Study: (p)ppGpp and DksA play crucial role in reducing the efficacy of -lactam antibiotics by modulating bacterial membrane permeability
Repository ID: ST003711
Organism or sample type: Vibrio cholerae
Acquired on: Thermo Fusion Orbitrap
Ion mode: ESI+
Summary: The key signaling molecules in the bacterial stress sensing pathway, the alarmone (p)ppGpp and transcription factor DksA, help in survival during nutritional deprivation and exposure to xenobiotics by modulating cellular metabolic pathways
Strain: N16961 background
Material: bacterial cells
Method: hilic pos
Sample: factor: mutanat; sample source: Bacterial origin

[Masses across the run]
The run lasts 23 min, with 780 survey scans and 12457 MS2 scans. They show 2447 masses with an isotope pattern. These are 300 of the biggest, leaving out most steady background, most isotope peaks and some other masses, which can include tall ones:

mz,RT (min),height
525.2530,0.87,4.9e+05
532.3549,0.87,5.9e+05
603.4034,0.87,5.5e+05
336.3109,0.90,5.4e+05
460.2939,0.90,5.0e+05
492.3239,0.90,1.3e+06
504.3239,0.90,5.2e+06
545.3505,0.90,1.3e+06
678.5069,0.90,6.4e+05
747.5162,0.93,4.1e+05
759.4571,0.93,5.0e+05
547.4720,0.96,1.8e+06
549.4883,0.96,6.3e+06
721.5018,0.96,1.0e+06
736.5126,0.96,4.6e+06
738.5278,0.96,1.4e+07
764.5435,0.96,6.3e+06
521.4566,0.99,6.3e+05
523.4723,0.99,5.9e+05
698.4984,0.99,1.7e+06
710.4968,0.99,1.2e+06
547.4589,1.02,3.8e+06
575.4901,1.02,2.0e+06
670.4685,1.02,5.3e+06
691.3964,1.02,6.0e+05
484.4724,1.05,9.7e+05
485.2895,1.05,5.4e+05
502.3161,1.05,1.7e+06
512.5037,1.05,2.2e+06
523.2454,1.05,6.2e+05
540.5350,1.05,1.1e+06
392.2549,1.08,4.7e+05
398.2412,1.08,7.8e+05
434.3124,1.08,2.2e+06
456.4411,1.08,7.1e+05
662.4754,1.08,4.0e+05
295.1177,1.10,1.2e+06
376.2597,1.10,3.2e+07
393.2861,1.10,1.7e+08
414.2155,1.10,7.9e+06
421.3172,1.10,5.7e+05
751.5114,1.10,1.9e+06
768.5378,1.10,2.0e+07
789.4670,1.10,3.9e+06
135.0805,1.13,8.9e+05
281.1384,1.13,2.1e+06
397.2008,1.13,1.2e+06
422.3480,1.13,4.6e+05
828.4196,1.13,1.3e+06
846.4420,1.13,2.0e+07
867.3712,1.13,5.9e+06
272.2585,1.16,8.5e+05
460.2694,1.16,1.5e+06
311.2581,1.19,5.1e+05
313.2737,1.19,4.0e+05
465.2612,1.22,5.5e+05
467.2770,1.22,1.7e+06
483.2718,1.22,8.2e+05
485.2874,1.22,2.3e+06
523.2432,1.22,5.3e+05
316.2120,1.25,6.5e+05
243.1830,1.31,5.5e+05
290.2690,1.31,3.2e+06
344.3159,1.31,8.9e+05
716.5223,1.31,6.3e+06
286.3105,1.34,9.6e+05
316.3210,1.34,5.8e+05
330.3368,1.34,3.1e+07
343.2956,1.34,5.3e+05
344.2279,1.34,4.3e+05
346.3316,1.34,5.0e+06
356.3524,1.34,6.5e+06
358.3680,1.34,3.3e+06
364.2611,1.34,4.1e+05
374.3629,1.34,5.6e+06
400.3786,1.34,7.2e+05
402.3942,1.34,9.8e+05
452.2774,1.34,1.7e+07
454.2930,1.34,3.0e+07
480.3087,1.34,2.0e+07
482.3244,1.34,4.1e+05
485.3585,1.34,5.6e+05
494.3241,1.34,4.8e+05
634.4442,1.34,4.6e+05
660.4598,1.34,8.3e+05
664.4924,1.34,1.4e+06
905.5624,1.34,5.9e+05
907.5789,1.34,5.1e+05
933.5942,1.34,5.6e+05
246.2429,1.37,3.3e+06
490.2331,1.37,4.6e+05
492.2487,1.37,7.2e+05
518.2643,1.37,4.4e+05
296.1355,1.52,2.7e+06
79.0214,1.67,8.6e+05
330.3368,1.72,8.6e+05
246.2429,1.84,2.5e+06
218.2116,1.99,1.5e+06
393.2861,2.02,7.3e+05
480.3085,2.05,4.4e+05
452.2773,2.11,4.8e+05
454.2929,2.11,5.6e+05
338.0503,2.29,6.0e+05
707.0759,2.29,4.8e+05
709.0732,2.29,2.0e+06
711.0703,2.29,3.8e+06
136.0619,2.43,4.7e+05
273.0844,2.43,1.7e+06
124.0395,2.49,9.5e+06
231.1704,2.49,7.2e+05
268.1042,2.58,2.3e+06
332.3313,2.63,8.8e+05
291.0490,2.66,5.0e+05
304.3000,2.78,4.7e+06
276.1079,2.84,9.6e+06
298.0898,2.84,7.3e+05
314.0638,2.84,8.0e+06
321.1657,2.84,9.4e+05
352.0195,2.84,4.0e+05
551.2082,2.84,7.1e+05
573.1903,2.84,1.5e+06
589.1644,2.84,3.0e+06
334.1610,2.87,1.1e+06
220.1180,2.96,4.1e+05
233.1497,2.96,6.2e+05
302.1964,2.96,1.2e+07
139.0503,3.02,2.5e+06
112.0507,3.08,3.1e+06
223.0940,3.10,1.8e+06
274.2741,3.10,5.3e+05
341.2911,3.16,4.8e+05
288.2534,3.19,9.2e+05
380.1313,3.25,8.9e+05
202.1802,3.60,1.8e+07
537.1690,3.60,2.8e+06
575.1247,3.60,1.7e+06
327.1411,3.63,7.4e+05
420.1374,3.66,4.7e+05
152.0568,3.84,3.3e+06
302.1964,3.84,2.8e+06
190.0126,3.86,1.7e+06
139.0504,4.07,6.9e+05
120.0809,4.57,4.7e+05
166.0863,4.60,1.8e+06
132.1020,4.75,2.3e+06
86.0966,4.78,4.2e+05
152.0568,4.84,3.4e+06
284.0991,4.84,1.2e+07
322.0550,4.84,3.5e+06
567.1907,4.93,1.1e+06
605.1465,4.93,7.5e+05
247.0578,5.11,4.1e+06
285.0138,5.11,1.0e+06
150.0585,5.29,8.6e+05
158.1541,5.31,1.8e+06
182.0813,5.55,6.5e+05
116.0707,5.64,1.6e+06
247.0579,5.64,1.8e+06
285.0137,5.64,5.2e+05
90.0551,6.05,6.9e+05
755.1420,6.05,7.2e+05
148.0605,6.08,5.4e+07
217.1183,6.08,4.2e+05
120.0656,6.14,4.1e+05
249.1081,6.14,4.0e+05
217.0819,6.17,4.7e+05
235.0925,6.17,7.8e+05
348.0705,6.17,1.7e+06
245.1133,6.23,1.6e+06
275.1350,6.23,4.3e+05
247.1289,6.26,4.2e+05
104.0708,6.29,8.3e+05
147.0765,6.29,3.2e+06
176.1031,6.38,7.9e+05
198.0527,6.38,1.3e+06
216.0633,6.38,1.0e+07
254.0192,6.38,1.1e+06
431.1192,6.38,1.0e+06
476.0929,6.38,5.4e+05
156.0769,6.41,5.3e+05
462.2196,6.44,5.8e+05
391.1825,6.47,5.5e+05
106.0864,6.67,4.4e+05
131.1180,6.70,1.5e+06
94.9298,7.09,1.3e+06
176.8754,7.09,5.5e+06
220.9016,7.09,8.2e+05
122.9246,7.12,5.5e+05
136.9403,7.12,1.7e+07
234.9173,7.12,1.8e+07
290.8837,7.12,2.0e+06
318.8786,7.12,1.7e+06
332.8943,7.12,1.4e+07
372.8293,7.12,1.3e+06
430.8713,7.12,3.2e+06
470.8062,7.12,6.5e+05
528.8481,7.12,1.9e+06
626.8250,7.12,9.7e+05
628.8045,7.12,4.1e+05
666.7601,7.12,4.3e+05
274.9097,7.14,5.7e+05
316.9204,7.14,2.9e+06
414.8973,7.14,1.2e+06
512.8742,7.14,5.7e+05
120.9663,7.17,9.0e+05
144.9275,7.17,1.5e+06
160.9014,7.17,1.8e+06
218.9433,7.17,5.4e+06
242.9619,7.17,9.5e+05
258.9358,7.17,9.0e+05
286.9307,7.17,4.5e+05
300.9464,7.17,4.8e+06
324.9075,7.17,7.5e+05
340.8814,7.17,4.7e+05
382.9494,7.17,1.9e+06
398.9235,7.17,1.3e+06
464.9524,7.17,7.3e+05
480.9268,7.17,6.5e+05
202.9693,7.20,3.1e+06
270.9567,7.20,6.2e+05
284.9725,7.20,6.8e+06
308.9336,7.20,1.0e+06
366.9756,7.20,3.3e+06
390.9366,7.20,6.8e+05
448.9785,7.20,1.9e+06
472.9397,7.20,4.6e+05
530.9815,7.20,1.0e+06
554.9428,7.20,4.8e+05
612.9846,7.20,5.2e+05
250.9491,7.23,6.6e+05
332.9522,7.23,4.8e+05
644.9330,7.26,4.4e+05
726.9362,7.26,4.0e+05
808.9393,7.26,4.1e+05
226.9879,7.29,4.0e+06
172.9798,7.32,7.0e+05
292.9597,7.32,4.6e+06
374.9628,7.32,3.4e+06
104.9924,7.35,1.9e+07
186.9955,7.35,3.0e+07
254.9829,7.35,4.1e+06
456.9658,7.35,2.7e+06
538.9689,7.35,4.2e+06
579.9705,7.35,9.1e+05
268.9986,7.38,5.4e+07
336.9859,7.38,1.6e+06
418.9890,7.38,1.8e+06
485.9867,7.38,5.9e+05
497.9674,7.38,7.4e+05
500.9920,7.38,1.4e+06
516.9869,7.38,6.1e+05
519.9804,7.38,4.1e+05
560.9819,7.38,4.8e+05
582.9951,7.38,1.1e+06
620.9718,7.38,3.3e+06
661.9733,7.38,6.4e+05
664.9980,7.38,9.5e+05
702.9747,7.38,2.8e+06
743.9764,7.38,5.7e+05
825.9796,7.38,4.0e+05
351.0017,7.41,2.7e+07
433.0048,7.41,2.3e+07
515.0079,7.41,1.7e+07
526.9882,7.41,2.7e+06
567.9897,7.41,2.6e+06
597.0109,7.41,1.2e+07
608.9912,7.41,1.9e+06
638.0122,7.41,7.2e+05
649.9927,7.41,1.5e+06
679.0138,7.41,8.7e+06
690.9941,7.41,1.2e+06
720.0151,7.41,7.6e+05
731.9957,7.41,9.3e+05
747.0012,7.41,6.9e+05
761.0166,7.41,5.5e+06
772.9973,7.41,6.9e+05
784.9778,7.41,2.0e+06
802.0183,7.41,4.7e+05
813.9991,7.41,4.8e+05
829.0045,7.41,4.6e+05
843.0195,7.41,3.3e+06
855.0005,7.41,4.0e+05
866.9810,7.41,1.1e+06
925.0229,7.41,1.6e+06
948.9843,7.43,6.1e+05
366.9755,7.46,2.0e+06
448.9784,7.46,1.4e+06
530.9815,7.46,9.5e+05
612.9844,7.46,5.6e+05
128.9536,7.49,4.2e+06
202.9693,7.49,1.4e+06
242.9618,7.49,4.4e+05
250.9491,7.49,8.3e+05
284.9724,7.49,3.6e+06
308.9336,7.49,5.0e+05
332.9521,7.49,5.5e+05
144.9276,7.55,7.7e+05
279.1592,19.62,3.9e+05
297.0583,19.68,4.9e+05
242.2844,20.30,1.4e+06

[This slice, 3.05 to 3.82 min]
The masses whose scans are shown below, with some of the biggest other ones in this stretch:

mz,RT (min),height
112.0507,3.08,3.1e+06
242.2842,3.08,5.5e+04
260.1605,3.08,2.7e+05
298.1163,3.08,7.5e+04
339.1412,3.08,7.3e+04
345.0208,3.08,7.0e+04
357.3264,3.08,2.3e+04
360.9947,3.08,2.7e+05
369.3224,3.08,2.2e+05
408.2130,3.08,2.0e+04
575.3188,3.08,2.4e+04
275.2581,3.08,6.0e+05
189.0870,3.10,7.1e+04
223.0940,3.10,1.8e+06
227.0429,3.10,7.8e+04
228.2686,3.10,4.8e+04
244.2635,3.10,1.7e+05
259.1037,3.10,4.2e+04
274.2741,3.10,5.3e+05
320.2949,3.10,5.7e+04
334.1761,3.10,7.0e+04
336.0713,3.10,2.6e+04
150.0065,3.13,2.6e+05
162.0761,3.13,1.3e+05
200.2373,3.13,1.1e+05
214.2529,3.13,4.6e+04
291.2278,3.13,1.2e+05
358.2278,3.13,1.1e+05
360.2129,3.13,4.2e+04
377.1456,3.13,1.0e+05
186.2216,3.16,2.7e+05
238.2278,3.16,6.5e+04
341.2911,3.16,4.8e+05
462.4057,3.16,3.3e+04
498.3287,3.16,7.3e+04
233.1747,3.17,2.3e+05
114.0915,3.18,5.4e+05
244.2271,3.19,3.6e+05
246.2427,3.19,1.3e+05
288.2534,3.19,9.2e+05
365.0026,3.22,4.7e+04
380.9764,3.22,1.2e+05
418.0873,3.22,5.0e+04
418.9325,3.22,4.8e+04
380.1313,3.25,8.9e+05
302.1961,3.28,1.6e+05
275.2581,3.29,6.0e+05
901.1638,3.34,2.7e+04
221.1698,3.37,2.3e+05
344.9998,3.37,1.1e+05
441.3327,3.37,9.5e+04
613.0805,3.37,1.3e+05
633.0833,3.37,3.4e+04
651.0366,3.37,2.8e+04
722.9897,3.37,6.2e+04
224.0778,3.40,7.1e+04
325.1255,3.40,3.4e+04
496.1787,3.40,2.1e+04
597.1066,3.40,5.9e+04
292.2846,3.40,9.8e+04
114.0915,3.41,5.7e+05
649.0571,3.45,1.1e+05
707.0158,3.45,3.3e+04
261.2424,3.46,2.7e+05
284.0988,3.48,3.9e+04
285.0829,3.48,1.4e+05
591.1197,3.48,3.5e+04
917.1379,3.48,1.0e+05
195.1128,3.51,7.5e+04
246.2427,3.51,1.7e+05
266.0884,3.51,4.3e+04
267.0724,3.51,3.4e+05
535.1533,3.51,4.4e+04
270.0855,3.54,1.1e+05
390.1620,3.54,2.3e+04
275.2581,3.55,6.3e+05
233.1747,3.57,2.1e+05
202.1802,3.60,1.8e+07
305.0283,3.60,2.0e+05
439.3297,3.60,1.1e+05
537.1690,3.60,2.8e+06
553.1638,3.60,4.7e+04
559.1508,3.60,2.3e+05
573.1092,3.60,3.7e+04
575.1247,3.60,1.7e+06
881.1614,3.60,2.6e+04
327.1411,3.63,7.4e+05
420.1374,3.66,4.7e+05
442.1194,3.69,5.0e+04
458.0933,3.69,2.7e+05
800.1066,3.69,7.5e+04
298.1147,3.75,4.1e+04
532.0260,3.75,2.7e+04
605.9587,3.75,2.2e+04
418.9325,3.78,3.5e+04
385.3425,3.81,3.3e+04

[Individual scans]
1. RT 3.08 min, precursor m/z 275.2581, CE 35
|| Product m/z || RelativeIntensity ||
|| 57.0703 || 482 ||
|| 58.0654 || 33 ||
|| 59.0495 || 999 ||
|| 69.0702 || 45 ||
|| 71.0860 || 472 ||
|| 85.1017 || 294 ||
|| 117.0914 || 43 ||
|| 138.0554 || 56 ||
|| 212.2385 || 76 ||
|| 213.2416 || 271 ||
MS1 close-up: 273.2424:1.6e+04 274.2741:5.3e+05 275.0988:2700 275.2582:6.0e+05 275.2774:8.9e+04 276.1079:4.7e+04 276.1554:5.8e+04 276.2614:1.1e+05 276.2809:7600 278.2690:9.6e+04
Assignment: Likely formula C16H34O3 ([M+H]+, ion C16H35O3+).
Possible structures for C16H34O3 [M+H]+ (probability):
- 1-(1-decoxypropan-2-yloxy)propan-2-ol, CCCCCCCCCCOCC(C)OCC(C)O (0.11)
- CC(C)CCCC(C)CCOCC(C)OCC(C)O (in silico) (0.08)
- not listed (0.81)
Annotated peaks:
- 117.0914: C6H13O2+ loss of C10H22O
- 85.1017: C6H13+ loss of C10H22O3
- 71.0860: C5H11+
- 69.0702: C5H9+
- 59.0495: C3H7O+
- 57.0703: C4H9+

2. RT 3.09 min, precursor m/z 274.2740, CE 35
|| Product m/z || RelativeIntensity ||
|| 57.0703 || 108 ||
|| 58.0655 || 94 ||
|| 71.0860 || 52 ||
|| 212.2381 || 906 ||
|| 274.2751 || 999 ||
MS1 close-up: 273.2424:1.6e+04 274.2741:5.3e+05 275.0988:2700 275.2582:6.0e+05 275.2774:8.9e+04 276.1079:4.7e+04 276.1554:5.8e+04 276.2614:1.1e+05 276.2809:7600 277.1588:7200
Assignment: Ion formula C16H36NO2+; adduct and structure open.
Annotated peaks:
- 274.2751: C16H36NO2+ (precursor)
- 212.2381: C14H30N+ loss of C2H6O2
- 71.0860: C5H11+
- 58.0655: C3H8N+
- 57.0703: C4H9+

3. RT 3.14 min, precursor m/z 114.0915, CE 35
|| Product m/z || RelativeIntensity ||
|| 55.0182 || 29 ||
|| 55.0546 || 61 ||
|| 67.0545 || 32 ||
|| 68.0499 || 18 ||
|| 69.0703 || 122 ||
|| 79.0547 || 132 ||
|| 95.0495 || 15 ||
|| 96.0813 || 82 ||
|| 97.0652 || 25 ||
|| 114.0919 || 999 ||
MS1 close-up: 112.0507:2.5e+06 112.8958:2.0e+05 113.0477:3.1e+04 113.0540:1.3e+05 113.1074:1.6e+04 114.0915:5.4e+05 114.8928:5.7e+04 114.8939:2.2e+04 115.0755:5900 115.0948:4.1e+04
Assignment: Ion formula C6H12NO+; adduct and structure open.
Annotated peaks:
- 114.0919: C6H12NO+ (precursor)
- 97.0652: C6H9O+ loss of NH3
- 96.0813: C6H10N+ loss of H2O
- 79.0547: C6H7+ loss of H2O + NH3
- 69.0703: C5H9+ loss of CH3NO
- 68.0499: C4H6N+ loss of C2H6O
- 67.0545: C5H7+ loss of CH5NO
- 55.0546: C4H7+ loss of C2H5NO
- 55.0182: C3H3O+ loss of C3H9N

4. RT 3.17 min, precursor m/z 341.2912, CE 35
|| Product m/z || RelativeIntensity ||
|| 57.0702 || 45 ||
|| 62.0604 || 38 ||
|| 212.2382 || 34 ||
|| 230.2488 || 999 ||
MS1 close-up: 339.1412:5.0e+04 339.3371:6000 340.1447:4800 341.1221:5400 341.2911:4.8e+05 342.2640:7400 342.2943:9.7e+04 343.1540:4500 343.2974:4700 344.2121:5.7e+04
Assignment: Level 4: C18H36N4O2 | [M+H]+.
Annotated peaks:
- 230.2488: C14H32NO+ loss of C4H5N3O
- 57.0702: C4H9+

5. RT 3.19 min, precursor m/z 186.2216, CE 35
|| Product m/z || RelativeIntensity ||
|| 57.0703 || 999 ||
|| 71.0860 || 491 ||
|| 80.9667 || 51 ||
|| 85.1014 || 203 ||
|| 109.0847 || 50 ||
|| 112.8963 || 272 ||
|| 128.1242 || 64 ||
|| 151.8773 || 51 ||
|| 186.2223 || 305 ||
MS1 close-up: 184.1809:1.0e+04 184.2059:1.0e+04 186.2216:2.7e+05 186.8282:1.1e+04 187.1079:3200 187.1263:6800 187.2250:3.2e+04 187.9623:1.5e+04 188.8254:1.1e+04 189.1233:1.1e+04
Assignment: Ion formula C12H28N+; adduct and structure open. Class: Organonitrogen compounds.
Annotated peaks:
- 186.2223: C12H28N+ (precursor)
- 85.1014: C6H13+ loss of C6H15N
- 71.0860: C5H11+ loss of C7H17N
- 57.0703: C4H9+ loss of C8H19N

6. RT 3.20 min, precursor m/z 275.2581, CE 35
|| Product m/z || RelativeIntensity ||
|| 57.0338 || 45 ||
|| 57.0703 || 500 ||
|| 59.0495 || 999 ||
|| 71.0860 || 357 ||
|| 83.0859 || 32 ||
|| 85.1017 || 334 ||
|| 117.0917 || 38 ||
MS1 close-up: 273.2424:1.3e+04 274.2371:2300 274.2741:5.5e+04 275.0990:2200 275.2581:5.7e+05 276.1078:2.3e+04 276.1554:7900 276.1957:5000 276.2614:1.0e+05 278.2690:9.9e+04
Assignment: Likely formula C16H34O3 ([M+H]+, ion C16H35O3+).
Possible structures for C16H34O3 [M+H]+ (probability):
- 1-(1-decoxypropan-2-yloxy)propan-2-ol, CCCCCCCCCCOCC(C)OCC(C)O (0.11)
- CC(C)CCCC(C)CCOCC(C)OCC(C)O (in silico) (0.08)
- not listed (0.81)
Annotated peaks:
- 85.1017: C6H13+ loss of C10H22O3
- 71.0860: C5H11+
- 59.0495: C3H7O+
- 57.0703: C4H9+
- 57.0338: C3H5O+

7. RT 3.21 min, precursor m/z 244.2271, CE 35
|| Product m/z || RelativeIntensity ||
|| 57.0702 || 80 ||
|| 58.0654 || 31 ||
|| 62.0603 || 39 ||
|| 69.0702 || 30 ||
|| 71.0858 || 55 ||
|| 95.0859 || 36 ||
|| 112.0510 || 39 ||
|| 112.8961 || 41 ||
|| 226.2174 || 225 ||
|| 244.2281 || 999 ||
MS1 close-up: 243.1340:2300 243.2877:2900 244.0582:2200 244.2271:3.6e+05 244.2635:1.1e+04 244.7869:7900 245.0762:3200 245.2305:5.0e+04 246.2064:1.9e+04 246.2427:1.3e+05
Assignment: Likely formula C14H29NO2 ([M+H]+, ion C14H30NO2+).
Annotated peaks:
- 244.2281: C14H30NO2+ (precursor)
- 226.2174: C14H28NO+ loss of H2O
- 95.0859: C7H11+
- 71.0858: C5H11+ loss of C9H19NO2
- 69.0702: C5H9+ loss of C9H21NO2
- 62.0603: C2H8NO+ loss of C12H22O
- 58.0654: C3H8N+ loss of C11H22O2
- 57.0702: C4H9+ loss of C10H21NO2

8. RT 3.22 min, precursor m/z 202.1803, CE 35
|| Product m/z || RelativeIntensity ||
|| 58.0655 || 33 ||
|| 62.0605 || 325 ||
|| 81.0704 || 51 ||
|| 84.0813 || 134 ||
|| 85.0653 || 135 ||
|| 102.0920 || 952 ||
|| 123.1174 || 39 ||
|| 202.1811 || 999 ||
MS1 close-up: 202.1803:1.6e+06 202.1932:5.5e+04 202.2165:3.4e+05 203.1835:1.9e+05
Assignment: Neutral formula C11H23NO2 ([M+H]+); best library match 4-Hydroxy-1-(2-hydroxyethyl)-2,2,6,6-tetramethylpiperidine, SMILES CC1(C)CC(O)CC(C)(C)N1CCO.
Annotated peaks:
- 202.1811: C11H24NO2+ (precursor)
- 123.1174: C9H15+
- 102.0920: C5H12NO+ loss of C6H12O
- 85.0653: C5H9O+ loss of C6H15NO
- 84.0813: C5H10N+ tetrahydropyridinium (piperidine type)
- 81.0704: C6H9+
- 62.0605: C2H8NO+ loss of C9H16O
- 58.0655: C3H8N+ loss of C8H16O2

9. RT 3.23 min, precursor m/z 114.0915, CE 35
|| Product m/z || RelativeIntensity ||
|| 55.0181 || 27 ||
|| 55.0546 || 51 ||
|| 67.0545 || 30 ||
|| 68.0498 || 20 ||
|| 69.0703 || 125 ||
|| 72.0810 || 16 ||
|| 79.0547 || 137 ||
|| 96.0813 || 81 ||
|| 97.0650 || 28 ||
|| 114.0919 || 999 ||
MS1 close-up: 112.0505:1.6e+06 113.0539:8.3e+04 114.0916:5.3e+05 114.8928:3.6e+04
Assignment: Ion formula C6H12NO+; adduct and structure open.
Annotated peaks:
- 114.0919: C6H12NO+ (precursor)
- 97.0650: C6H9O+ loss of NH3
- 96.0813: C6H10N+ loss of H2O
- 79.0547: C6H7+ loss of H2O + NH3
- 72.0810: C4H10N+ loss of C2H2O
- 69.0703: C5H9+ loss of CH3NO
- 68.0498: C4H6N+ loss of C2H6O
- 67.0545: C5H7+ loss of CH5NO
- 55.0546: C4H7+ loss of C2H5NO
- 55.0181: C3H3O+ loss of C3H9N

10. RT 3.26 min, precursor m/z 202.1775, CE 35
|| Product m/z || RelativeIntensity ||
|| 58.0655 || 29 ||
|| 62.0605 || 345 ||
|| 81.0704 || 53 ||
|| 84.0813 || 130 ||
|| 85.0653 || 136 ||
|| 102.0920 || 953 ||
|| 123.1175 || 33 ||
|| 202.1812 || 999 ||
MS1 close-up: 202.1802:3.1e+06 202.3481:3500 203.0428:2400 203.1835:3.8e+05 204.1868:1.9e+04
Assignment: No formula scored well. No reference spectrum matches.

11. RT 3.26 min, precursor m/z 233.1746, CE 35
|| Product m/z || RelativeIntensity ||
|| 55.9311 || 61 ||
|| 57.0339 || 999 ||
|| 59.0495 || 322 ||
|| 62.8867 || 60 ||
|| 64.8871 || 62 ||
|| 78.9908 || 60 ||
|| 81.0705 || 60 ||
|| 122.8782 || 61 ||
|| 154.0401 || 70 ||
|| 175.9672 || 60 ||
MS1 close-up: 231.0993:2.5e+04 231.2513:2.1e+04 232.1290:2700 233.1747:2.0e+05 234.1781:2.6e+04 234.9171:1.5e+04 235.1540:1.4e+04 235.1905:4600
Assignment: Ion formula C12H25O4+; adduct and structure open.
Possible structures (probability):
- C=CCOCC(C)OCC(C)OCC(C)O as [M+H]+ (0.05)
- Tetrapropylene glycol, CC(O)COC(C)COC(C)COC(C)CO as [M+H-H2O]+ (0.05)
- not listed (0.90)
Annotated peaks:
- 81.0705: C6H9+
- 59.0495: C3H7O+ loss of C9H18O3
- 57.0339: C3H5O+ loss of C9H20O3

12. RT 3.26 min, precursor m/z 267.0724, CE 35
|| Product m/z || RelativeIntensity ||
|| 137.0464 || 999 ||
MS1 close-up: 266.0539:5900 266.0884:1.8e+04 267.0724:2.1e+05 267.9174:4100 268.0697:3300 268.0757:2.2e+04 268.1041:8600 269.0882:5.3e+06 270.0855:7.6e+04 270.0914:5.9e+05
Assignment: Likely formula C10H10N4O5 ([M+H]+, ion C10H11N4O5+).
Possible structures for C10H10N4O5 [M+H]+ (probability):
- O=CC(CO)OC(C=O)n1cnc2c(=O)[nH]cnc21 (0.45)
- not listed (0.55)
Annotated peaks:
- 137.0464: C5H5N4O+ loss of C5H6O4

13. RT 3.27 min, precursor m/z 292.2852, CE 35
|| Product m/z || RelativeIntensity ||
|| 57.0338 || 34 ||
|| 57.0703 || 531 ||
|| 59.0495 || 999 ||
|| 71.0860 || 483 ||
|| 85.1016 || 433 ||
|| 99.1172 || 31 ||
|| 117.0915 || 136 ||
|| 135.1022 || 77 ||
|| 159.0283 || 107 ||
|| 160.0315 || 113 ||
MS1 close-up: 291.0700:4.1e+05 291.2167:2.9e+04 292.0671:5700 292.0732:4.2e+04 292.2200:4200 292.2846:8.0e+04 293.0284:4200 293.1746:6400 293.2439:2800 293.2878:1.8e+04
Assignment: Likely formula C16H34O3 ([M+NH4]+, ion C16H38NO3+).
Annotated peaks:
- 135.1022: C6H15O3+ loss of C10H23N
- 117.0915: C6H13O2+
- 85.1016: C6H13+
- 71.0860: C5H11+
- 59.0495: C3H7O+
- 57.0703: C4H9+

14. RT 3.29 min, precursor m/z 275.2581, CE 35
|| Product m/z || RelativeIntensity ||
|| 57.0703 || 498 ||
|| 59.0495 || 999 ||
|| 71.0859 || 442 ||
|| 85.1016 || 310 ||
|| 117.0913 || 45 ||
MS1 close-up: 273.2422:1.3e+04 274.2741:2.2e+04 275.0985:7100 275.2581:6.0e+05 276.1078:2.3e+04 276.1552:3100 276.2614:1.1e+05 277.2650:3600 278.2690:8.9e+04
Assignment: Likely formula C16H34O3 ([M+H]+, ion C16H35O3+).
Possible structures for C16H34O3 [M+H]+ (probability):
- 1-(1-decoxypropan-2-yloxy)propan-2-ol, CCCCCCCCCCOCC(C)OCC(C)O (0.11)
- CC(C)CCCC(C)CCOCC(C)OCC(C)O (in silico) (0.08)
- not listed (0.81)
Annotated peaks:
- 117.0913: C6H13O2+ loss of C10H22O
- 85.1016: C6H13+ loss of C10H22O3
- 71.0859: C5H11+
- 59.0495: C3H7O+
- 57.0703: C4H9+

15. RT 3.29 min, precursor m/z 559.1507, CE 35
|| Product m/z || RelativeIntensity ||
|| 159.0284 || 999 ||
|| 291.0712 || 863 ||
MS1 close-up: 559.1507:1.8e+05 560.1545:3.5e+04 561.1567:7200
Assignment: Ion formula C20H24N8NaO10+; adduct and structure open. This ion alone may not settle the call.
Annotated peaks:
- 291.0712: C10H12N4NaO5+
- 159.0284: C5H4N4NaO+

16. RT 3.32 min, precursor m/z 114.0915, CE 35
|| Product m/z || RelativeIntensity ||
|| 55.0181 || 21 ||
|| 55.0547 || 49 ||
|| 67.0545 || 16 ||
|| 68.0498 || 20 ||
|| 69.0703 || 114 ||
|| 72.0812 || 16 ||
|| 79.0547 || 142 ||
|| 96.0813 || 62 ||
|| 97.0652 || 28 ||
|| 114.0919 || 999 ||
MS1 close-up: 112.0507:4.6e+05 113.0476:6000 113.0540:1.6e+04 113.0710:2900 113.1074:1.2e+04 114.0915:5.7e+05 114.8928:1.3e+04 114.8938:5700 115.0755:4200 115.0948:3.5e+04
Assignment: Ion formula C6H12NO+; adduct and structure open.
Annotated peaks:
- 114.0919: C6H12NO+ (precursor)
- 97.0652: C6H9O+ loss of NH3
- 96.0813: C6H10N+ loss of H2O
- 79.0547: C6H7+ loss of H2O + NH3
- 72.0812: C4H10N+ loss of C2H2O
- 69.0703: C5H9+ loss of CH3NO
- 68.0498: C4H6N+ loss of C2H6O
- 67.0545: C5H7+ loss of CH5NO
- 55.0547: C4H7+ loss of C2H5NO
- 55.0181: C3H3O+ loss of C3H9N

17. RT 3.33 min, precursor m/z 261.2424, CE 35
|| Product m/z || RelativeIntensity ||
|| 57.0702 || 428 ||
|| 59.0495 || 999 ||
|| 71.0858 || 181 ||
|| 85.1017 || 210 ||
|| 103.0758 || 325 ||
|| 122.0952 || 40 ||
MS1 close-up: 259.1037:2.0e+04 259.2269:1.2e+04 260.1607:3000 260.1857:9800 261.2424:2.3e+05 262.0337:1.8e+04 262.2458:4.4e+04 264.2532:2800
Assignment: Likely formula C15H32O3 ([M+H]+, ion C15H33O3+). Class: Organooxygen compounds.
Possible structures for C15H32O3 [M+H]+ (probability):
- 1-[2-(2-methoxyethoxy)ethoxy]decane, CCCCCCCCCCOCCOCCOC (0.45)
- not listed (0.55)
Annotated peaks:
- 103.0758: C5H11O2+ loss of C10H22O
- 85.1017: C6H13+ loss of C9H20O3
- 71.0858: C5H11+ loss of C10H22O3
- 59.0495: C3H7O+
- 57.0702: C4H9+

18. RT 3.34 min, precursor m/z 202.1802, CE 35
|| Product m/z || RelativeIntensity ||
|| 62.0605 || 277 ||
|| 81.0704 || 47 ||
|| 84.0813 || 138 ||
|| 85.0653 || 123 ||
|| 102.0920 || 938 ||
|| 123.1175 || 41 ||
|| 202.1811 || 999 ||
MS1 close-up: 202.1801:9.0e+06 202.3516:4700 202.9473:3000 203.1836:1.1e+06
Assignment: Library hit: 4-Hydroxy-1-(2-hydroxyethyl)-2,2,6,6-tetramethylpiperidine; C11H23NO2; [M+H]+; CC1(C)CC(O)CC(C)(C)N1CCO.
Annotated peaks:
- 202.1811: C11H24NO2+ (precursor)
- 123.1175: C9H15+
- 102.0920: C5H12NO+ loss of C6H12O
- 85.0653: C5H9O+ loss of C6H15NO
- 84.0813: C5H10N+ tetrahydropyridinium (piperidine type)
- 81.0704: C6H9+
- 62.0605: C2H8NO+ loss of C9H16O

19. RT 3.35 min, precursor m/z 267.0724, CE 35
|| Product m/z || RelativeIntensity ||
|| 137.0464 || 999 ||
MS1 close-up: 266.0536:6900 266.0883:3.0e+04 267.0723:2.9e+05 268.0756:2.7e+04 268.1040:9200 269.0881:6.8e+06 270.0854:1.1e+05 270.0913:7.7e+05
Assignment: Likely formula C10H10N4O5 ([M+H]+, ion C10H11N4O5+).
Possible structures for C10H10N4O5 [M+H]+ (probability):
- O=CC(CO)OC(C=O)n1cnc2c(=O)[nH]cnc21 (0.45)
- not listed (0.55)
Annotated peaks:
- 137.0464: C5H5N4O+ loss of C5H6O4

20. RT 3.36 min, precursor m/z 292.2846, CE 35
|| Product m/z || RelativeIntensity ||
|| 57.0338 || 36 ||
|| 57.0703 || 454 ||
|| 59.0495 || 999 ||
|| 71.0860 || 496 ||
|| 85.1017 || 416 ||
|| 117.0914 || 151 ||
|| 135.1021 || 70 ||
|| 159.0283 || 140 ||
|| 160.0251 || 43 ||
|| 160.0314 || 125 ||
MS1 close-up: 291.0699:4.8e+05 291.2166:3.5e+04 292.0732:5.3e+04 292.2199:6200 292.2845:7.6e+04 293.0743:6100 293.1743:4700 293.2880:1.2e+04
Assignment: Likely formula C16H34O3 ([M+NH4]+, ion C16H38NO3+).
Annotated peaks:
- 135.1021: C6H15O3+ loss of C10H23N
- 117.0914: C6H13O2+
- 85.1017: C6H13+
- 71.0860: C5H11+
- 59.0495: C3H7O+
- 57.0703: C4H9+

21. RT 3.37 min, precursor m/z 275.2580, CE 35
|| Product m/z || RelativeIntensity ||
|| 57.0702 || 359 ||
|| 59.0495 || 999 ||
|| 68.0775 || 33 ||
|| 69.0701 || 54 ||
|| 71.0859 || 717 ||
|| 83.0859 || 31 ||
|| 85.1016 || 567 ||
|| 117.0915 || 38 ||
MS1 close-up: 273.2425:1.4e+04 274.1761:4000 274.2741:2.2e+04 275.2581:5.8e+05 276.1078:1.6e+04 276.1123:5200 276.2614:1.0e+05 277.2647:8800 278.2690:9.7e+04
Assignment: Likely formula C16H34O3 ([M+H]+, ion C16H35O3+).
Possible structures for C16H34O3 [M+H]+ (probability):
- 1-(1-decoxypropan-2-yloxy)propan-2-ol, CCCCCCCCCCOCC(C)OCC(C)O (0.11)
- CC(C)CCCC(C)CCOCC(C)OCC(C)O (in silico) (0.08)
- not listed (0.81)
Annotated peaks:
- 85.1016: C6H13+ loss of C10H22O3
- 71.0859: C5H11+
- 69.0701: C5H9+
- 59.0495: C3H7O+
- 57.0702: C4H9+

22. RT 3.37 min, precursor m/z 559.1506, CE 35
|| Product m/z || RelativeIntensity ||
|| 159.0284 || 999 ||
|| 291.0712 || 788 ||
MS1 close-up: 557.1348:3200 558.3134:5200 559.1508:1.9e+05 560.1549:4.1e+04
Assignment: Ion formula C20H24N8NaO10+; adduct and structure open. Class: Purine nucleosides.
Annotated peaks:
- 291.0712: C10H12N4NaO5+
- 159.0284: C5H4N4NaO+

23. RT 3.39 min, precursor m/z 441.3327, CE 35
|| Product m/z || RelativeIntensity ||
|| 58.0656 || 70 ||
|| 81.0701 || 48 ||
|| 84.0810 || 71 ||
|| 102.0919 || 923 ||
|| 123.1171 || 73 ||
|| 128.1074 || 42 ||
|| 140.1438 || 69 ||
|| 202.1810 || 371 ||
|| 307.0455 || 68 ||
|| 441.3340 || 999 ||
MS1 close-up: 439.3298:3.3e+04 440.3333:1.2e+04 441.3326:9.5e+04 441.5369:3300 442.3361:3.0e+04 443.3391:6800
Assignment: Tentative composition C24H45N2O5+.
Annotated peaks:
- 441.3340: C24H45N2O5+ (precursor)
- 202.1810: C11H24NO2+
- 140.1438: C9H18N+
- 128.1074: C7H14NO+
- 123.1171: C9H15+
- 102.0919: C5H12NO+
- 84.0810: C5H10N+
- 81.0701: C6H9+
- 58.0656: C3H8N+

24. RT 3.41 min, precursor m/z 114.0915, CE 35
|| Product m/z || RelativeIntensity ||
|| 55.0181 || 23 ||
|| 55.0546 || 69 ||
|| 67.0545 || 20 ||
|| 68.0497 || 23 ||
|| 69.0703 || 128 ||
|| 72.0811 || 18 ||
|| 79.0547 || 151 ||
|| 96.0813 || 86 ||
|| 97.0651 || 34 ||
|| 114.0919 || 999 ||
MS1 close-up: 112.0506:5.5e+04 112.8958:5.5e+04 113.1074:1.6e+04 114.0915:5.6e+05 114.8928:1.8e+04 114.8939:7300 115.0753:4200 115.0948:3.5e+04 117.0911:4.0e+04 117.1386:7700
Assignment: Ion formula C6H12NO+; adduct and structure open.
Annotated peaks:
- 114.0919: C6H12NO+ (precursor)
- 97.0651: C6H9O+ loss of NH3
- 96.0813: C6H10N+ loss of H2O
- 79.0547: C6H7+ loss of H2O + NH3
- 72.0811: C4H10N+ loss of C2H2O
- 69.0703: C5H9+ loss of CH3NO
- 68.0497: C4H6N+ loss of C2H6O
- 67.0545: C5H7+ loss of CH5NO
- 55.0546: C4H7+ loss of C2H5NO
- 55.0181: C3H3O+ loss of C3H9N

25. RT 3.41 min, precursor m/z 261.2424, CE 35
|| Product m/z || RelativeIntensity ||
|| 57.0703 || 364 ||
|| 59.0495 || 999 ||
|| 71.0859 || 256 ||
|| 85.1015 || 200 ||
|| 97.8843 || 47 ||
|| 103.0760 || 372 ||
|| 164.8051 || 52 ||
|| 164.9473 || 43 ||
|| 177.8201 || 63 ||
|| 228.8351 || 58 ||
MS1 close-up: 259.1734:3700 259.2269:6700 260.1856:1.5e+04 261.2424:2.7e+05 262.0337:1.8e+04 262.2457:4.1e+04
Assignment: Likely formula C15H32O3 ([M+H]+, ion C15H33O3+). Class: Organooxygen compounds.
Possible structures for C15H32O3 [M+H]+ (probability):
- 1-[2-(2-methoxyethoxy)ethoxy]decane, CCCCCCCCCCOCCOCCOC (0.45)
- not listed (0.55)
Annotated peaks:
- 103.0760: C5H11O2+ loss of C10H22O
- 85.1015: C6H13+ loss of C9H20O3
- 71.0859: C5H11+ loss of C10H22O3
- 59.0495: C3H7O+
- 57.0703: C4H9+

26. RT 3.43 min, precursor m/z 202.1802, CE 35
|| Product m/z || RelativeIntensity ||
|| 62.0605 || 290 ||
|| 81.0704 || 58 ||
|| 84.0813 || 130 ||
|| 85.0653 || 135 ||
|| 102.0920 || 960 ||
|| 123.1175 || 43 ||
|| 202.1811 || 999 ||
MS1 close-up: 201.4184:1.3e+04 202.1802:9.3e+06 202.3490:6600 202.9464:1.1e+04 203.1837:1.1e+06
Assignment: [M+H]+ of 4-Hydroxy-1-(2-hydroxyethyl)-2,2,6,6-tetramethylpiperidine (C11H23NO2); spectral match. CC1(C)CC(O)CC(C)(C)N1CCO.
Annotated peaks:
- 202.1811: C11H24NO2+ (precursor)
- 123.1175: C9H15+
- 102.0920: C5H12NO+ loss of C6H12O
- 85.0653: C5H9O+ loss of C6H15NO
- 84.0813: C5H10N+ tetrahydropyridinium (piperidine type)
- 81.0704: C6H9+
- 62.0605: C2H8NO+ loss of C9H16O

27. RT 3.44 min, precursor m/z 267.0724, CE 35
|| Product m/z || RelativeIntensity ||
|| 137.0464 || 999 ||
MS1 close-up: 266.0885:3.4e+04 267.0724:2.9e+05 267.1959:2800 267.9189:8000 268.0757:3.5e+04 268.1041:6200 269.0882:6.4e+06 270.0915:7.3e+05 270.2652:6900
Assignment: Likely formula C10H10N4O5 ([M+H]+, ion C10H11N4O5+).
Possible structures for C10H10N4O5 [M+H]+ (probability):
- O=CC(CO)OC(C=O)n1cnc2c(=O)[nH]cnc21 (0.45)
- not listed (0.55)
Annotated peaks:
- 137.0464: C5H5N4O+ loss of C5H6O4

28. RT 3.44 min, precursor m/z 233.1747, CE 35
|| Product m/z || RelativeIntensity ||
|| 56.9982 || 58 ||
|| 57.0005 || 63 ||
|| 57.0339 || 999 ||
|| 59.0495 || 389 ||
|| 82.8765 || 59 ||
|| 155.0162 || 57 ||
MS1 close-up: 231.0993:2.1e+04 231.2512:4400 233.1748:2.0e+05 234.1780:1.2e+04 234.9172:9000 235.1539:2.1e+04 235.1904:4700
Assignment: Ion formula C12H25O4+; adduct and structure open.
Possible structures (probability):
- Tetrapropylene glycol, CC(O)COC(C)COC(C)COC(C)CO as [M+H-H2O]+ (0.05)
- 3-[3-(3-prop-2-enoxypropoxy)propoxy]propan-1-ol, C=CCOCCCOCCCOCCCO as [M+H]+ (0.04)
- CC=COC(C)COCC(C)OCC(C)O as [M+H]+ (in silico) (0.03)
- not listed (0.88)
Annotated peaks:
- 59.0495: C3H7O+ loss of C9H18O3
- 57.0339: C3H5O+ loss of C9H20O3
- 56.9982: C2HO2+

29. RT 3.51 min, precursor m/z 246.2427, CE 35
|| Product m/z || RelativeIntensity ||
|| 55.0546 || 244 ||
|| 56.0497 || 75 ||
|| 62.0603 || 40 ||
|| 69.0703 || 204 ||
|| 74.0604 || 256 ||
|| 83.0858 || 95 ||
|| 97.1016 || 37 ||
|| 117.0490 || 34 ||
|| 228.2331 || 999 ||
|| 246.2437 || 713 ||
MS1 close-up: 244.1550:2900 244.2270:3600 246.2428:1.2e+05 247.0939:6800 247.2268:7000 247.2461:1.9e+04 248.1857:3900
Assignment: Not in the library, but it fragments like N-(10-hydroxy-10-methylundecyl)acetamide (CC(=O)NCCCCCCCCCC(C)(C)O) offset by +2.0157 = +H2. Formula C14H31NO2, [M+H]+. Suggests two more hydrogens (a reduced form). The scaffold is a hypothesis.
Annotated peaks:
- 246.2437: C14H32NO2+ (precursor)
- 228.2331: C14H30NO+ loss of H2O
- 97.1016: C7H13+
- 83.0858: C6H11+
- 74.0604: C3H8NO+ loss of C11H24O
- 69.0703: C5H9+
- 62.0603: C2H8NO+ loss of C12H24O
- 55.0546: C4H7+

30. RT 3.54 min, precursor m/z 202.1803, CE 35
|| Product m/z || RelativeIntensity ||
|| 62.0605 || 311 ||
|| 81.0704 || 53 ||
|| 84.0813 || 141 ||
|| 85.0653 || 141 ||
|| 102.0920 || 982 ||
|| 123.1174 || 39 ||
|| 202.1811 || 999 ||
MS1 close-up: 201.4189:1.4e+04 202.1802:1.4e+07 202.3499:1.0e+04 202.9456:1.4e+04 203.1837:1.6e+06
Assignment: Neutral formula C11H23NO2 ([M+H]+); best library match 4-Hydroxy-1-(2-hydroxyethyl)-2,2,6,6-tetramethylpiperidine, SMILES OC1CC(C)(C)N(CCO)C(C)(C)C1.
Annotated peaks:
- 202.1811: C11H24NO2+ (precursor)
- 123.1174: C9H15+
- 102.0920: C5H12NO+ loss of C6H12O
- 85.0653: C5H9O+ loss of C6H15NO
- 84.0813: C5H10N+ tetrahydropyridinium (piperidine type)
- 81.0704: C6H9+
- 62.0605: C2H8NO+ loss of C9H16O

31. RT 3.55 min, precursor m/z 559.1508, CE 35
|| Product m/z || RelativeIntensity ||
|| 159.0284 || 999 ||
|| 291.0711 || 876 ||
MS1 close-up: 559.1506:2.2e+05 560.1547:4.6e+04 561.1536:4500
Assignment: Ion formula C20H24N8NaO10+; adduct and structure open. Class: Purine nucleosides.
Annotated peaks:
- 159.0284: C5H4N4NaO+

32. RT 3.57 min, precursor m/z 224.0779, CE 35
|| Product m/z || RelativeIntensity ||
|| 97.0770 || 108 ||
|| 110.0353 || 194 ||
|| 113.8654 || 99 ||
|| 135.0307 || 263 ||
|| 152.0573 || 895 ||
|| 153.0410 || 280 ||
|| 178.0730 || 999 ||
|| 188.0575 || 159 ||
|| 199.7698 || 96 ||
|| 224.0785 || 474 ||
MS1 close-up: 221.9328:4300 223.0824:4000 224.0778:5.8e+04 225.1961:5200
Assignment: Likely formula C8H9N5O3 ([M+H]+, ion C8H10N5O3+). Class: Imidazopyrimidines.
Possible structures for C8H9N5O3 [M+H]+ (probability):
- CC(O)C(=O)Nc1nc2nc[nH]c2c(=O)[nH]1 (in silico) (0.09)
- N2-Carboxyethyl-guanine, O=C(O)CCNc1nc2nc[nH]c2c(=O)[nH]1 (0.06)
- not listed (0.85)
Annotated peaks:
- 224.0785: C8H10N5O3+ (precursor)
- 188.0575: C8H6N5O+ loss of 2 H2O
- 178.0730: C7H8N5O+ loss of CH2O2
- 153.0410: C5H5N4O2+ loss of C3H5NO
- 152.0573: C5H6N5O+ loss of C3H4O2
- 135.0307: C5H3N4O+ loss of C3H7NO2
- 110.0353: C4H4N3O+ loss of C4H6N2O2
- 97.0770: C5H9N2+ loss of C3HN3O3

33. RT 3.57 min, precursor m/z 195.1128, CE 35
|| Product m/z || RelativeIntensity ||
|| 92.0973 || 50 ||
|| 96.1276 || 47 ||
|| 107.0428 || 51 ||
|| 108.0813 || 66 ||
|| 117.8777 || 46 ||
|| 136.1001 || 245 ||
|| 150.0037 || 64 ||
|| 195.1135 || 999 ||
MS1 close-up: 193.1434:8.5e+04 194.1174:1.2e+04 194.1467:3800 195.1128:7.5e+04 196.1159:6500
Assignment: Tentative composition C10H15N2O2+.
Annotated peaks:
- 195.1135: C10H15N2O2+ (precursor)
- 136.1001: C8H12N2+•
- 108.0813: C7H10N+ loss of C3H5NO2

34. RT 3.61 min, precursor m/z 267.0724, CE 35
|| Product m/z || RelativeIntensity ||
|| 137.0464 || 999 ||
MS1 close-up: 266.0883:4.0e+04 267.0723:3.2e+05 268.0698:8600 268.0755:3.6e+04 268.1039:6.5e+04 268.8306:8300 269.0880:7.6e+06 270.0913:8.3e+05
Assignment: Likely formula C10H10N4O5 ([M+H]+, ion C10H11N4O5+).
Possible structures for C10H10N4O5 [M+H]+ (probability):
- O=CC(CO)OC(C=O)n1cnc2c(=O)[nH]cnc21 (0.15)
- not listed (0.85)
Annotated peaks:
- 137.0464: C5H5N4O+ loss of C5H6O4

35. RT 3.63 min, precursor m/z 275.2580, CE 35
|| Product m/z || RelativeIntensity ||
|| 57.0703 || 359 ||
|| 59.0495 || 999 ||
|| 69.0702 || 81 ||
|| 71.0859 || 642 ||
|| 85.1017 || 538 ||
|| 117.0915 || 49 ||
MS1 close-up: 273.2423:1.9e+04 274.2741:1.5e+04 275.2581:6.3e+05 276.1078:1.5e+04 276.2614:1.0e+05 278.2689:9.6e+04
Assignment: Likely formula C16H34O3 ([M+H]+, ion C16H35O3+).
Possible structures for C16H34O3 [M+H]+ (probability):
- 1-(1-decoxypropan-2-yloxy)propan-2-ol, CCCCCCCCCCOCC(C)OCC(C)O (0.11)
- CC(C)CCCC(C)CCOCC(C)OCC(C)O (in silico) (0.08)
- not listed (0.81)
Annotated peaks:
- 117.0915: C6H13O2+ loss of C10H22O
- 85.1017: C6H13+ loss of C10H22O3
- 71.0859: C5H11+
- 69.0702: C5H9+
- 59.0495: C3H7O+
- 57.0703: C4H9+

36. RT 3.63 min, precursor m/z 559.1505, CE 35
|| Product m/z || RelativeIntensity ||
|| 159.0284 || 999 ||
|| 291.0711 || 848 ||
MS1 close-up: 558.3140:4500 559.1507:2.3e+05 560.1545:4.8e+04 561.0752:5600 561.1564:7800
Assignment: Ion formula C20H24N8NaO10+; adduct and structure open. Class: Purine nucleosides.
Annotated peaks:
- 159.0284: C5H4N4NaO+

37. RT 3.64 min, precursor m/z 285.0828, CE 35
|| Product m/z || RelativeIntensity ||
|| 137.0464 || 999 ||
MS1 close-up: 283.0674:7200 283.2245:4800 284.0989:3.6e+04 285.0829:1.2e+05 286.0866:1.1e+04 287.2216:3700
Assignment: Likely formula C10H12N4O6 ([M+H]+, ion C10H13N4O6+). Class: Purine nucleosides.
Possible structures for C10H12N4O6 [M+H]+ (probability):
- O=c1[nH]cnc2c1ncn2C1(O)OC(CO)C(O)C1O (0.25)
- O=c1[nH]cnc2c1ncn2C1OC(C(O)O)C(O)C1O (0.07)
- not listed (0.68)
Annotated peaks:
- 137.0464: C5H5N4O+ loss of C5H8O5

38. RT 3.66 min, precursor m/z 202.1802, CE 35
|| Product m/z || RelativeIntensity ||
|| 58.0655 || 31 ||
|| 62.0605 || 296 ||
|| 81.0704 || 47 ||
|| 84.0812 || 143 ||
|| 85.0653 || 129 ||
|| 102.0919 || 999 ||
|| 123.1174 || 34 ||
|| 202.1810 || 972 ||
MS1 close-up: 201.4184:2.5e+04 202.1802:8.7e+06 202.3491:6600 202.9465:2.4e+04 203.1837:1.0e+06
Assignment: 4-Hydroxy-1-(2-hydroxyethyl)-2,2,6,6-tetramethylpiperidine, C11H23NO2, [M+H]+, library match (level 2). SMILES CC1(C)CC(O)CC(C)(C)N1CCO.
Annotated peaks:
- 202.1810: C11H24NO2+ (precursor)
- 123.1174: C9H15+
- 102.0919: C5H12NO+ loss of C6H12O
- 85.0653: C5H9O+ loss of C6H15NO
- 84.0812: C5H10N+ tetrahydropyridinium (piperidine type)
- 81.0704: C6H9+
- 62.0605: C2H8NO+ loss of C9H16O
- 58.0655: C3H8N+ loss of C8H16O2

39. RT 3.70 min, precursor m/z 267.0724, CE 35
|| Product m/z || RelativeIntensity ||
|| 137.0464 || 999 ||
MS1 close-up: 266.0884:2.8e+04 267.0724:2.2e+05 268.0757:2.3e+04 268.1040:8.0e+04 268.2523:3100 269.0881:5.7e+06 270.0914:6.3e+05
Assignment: Likely formula C10H10N4O5 ([M+H]+, ion C10H11N4O5+).
Possible structures for C10H10N4O5 [M+H]+ (probability):
- O=CC(CO)OC(C=O)n1cnc2c(=O)[nH]cnc21 (0.15)
- not listed (0.85)
Annotated peaks:
- 137.0464: C5H5N4O+ loss of C5H6O4

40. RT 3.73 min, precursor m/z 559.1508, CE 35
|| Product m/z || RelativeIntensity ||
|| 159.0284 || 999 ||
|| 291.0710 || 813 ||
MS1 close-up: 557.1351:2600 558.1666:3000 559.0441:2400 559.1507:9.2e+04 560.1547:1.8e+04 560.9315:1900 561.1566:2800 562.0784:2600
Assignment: Ion formula C20H24N8NaO10+; adduct and structure open. This ion alone may not settle the call.
Annotated peaks:
- 159.0284: C5H4N4NaO+

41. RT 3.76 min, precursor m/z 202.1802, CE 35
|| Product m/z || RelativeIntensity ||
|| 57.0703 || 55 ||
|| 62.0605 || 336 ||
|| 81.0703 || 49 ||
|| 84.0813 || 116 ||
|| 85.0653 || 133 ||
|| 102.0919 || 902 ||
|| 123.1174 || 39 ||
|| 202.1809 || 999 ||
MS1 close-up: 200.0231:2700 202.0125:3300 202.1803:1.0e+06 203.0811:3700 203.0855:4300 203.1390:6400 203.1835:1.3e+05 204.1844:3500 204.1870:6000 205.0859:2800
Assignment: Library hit: 4-Hydroxy-1-(2-hydroxyethyl)-2,2,6,6-tetramethylpiperidine; C11H23NO2; [M+H]+; CC1(C)CC(O)CC(C)(C)N1CCO.
Annotated peaks:
- 202.1809: C11H24NO2+ (precursor)
- 123.1174: C9H15+
- 102.0919: C5H12NO+ loss of C6H12O
- 85.0653: C5H9O+ loss of C6H15NO
- 84.0813: C5H10N+ tetrahydropyridinium (piperidine type)
- 81.0703: C6H9+
- 62.0605: C2H8NO+ loss of C9H16O
- 57.0703: C4H9+ loss of C7H15NO2

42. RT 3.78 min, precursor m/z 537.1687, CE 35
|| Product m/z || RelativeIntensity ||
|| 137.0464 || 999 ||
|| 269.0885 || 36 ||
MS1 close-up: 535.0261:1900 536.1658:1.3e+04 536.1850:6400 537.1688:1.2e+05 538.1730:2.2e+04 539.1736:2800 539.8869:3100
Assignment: This mass peaks at the same time as that of scan 15, and together they fit one molecule, C20H24N8O10, as [M+Na]+ there and [M+H]+ here. So this ion is probably C20H25N8O10+.
Annotated peaks:
- 137.0464: C5H5N4O+

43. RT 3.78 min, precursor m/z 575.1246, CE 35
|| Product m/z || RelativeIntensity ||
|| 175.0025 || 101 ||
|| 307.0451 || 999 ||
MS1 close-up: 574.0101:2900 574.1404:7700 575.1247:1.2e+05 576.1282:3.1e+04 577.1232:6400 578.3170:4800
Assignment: This mass peaks at the same time as that of scan 15, and the two masses fit one molecule, C20H24N8O10, as [M+Na]+ there and [M+K]+ here. The ion is then C20H24KN8O10+.

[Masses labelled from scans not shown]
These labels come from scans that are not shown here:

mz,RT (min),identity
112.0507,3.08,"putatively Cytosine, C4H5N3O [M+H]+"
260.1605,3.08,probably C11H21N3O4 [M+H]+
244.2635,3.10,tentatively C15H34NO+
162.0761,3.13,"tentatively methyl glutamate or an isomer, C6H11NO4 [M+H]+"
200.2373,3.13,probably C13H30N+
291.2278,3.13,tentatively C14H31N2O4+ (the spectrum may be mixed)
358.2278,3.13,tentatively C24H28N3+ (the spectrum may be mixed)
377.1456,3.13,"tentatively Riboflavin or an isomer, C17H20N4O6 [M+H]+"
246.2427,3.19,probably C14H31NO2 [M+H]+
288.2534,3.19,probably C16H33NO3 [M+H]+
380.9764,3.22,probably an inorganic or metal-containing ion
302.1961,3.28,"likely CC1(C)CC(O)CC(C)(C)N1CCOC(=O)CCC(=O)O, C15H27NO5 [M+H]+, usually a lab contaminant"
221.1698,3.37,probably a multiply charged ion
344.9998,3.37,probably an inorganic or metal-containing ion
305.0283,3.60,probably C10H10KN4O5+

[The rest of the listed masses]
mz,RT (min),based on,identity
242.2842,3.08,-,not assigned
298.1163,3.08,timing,probably [M+K]+ of the molecule that gives 260.1605 (C11H21N3O4)
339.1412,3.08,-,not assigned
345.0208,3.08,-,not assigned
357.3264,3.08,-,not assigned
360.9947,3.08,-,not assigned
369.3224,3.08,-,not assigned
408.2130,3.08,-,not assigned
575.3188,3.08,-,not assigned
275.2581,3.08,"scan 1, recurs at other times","probably C16H34O3 [M+H]+ (perhaps background, or a peak's tail)"
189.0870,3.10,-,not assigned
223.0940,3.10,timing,probably [2M+H]+ of the molecule that gives 112.0507 (putatively Cytosine)
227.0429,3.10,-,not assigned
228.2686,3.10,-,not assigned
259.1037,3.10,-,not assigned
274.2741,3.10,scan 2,C16H36NO2+
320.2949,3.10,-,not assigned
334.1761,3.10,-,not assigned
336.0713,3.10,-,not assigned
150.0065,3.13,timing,probably [M+K]+ of the molecule that gives 112.0507 (putatively Cytosine)
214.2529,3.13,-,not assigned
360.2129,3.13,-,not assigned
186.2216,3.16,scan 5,C12H28N+
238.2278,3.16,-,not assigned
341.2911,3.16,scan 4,probably C18H36N4O2 [M+H]+
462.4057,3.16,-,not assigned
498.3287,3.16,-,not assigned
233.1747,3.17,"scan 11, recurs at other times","C12H25O4+ (perhaps background, or a peak's tail)"
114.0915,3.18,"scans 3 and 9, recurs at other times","C6H12NO+ (perhaps background, or a peak's tail)"
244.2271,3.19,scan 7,probably C14H29NO2 [M+H]+
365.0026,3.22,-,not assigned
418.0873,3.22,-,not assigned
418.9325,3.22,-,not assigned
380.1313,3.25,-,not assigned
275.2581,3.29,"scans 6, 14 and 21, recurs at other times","probably C16H34O3 [M+H]+ (perhaps background, or a peak's tail)"
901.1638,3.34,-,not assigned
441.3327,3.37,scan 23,tentatively C24H45N2O5+
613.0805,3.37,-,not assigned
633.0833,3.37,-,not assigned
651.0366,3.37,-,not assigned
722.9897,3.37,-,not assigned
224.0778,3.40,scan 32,probably C8H9N5O3 [M+H]+
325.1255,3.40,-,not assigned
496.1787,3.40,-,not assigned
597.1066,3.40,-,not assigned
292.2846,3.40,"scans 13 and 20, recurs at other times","probably C16H34O3 [M+NH4]+ (perhaps background, or a peak's tail)"
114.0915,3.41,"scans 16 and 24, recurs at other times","C6H12NO+ (perhaps background, or a peak's tail)"
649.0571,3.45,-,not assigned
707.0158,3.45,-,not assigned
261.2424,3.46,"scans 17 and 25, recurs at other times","probably C15H32O3 [M+H]+ (perhaps background, or a peak's tail)"
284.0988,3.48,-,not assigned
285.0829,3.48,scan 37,probably C10H12N4O6 [M+H]+
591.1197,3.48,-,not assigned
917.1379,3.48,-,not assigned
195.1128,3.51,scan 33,tentatively C10H15N2O2+
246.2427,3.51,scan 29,probably C14H31NO2 [M+H]+
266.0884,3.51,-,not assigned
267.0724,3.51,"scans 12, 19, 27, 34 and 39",probably C10H10N4O5 [M+H]+
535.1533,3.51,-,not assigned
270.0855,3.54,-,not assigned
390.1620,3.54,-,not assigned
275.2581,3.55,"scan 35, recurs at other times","probably C16H34O3 [M+H]+ (perhaps background, or a peak's tail)"
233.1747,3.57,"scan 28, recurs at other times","C12H25O4+ (perhaps background, or a peak's tail)"
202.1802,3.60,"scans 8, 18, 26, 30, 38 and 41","putatively 4-Hydroxy-1-(2-hydroxyethyl)-2,2,6,6-tetramethylpiperidine, C11H23NO2 [M+H]+, usually a lab contaminant"
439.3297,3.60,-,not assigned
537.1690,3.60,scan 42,"C20H25N8O10+, which with 559.1508 and 575.1247 fits [M+H]+ of C20H24N8O10"
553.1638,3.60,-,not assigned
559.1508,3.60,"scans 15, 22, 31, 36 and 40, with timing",probably [M+Na]+ of the molecule that gives 537.1690 (C20H24N8O10)
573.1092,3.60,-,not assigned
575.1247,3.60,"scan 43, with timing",probably [M+K]+ of the molecule that gives 537.1690 (C20H24N8O10)
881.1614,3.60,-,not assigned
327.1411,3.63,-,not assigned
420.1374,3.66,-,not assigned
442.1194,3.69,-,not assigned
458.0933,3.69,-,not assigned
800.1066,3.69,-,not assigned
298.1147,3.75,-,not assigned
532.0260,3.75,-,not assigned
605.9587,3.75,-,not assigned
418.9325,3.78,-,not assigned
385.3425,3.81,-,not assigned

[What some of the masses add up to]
- At 3.08 min, 3 masses probably come from one molecule, putatively Cytosine (C4H5N3O): 112.0507 [M+H]+, 150.0065 [M+K]+ and 223.0940 [2M+H]+.
- At 3.08 min, 2 masses probably come from one molecule, C11H21N3O4: 260.1605 [M+H]+ and 298.1163 [M+K]+.
- At 3.60 min, 3 masses probably come from one molecule, C20H24N8O10: 537.1690 [M+H]+, 559.1508 [M+Na]+ and 575.1247 [M+K]+.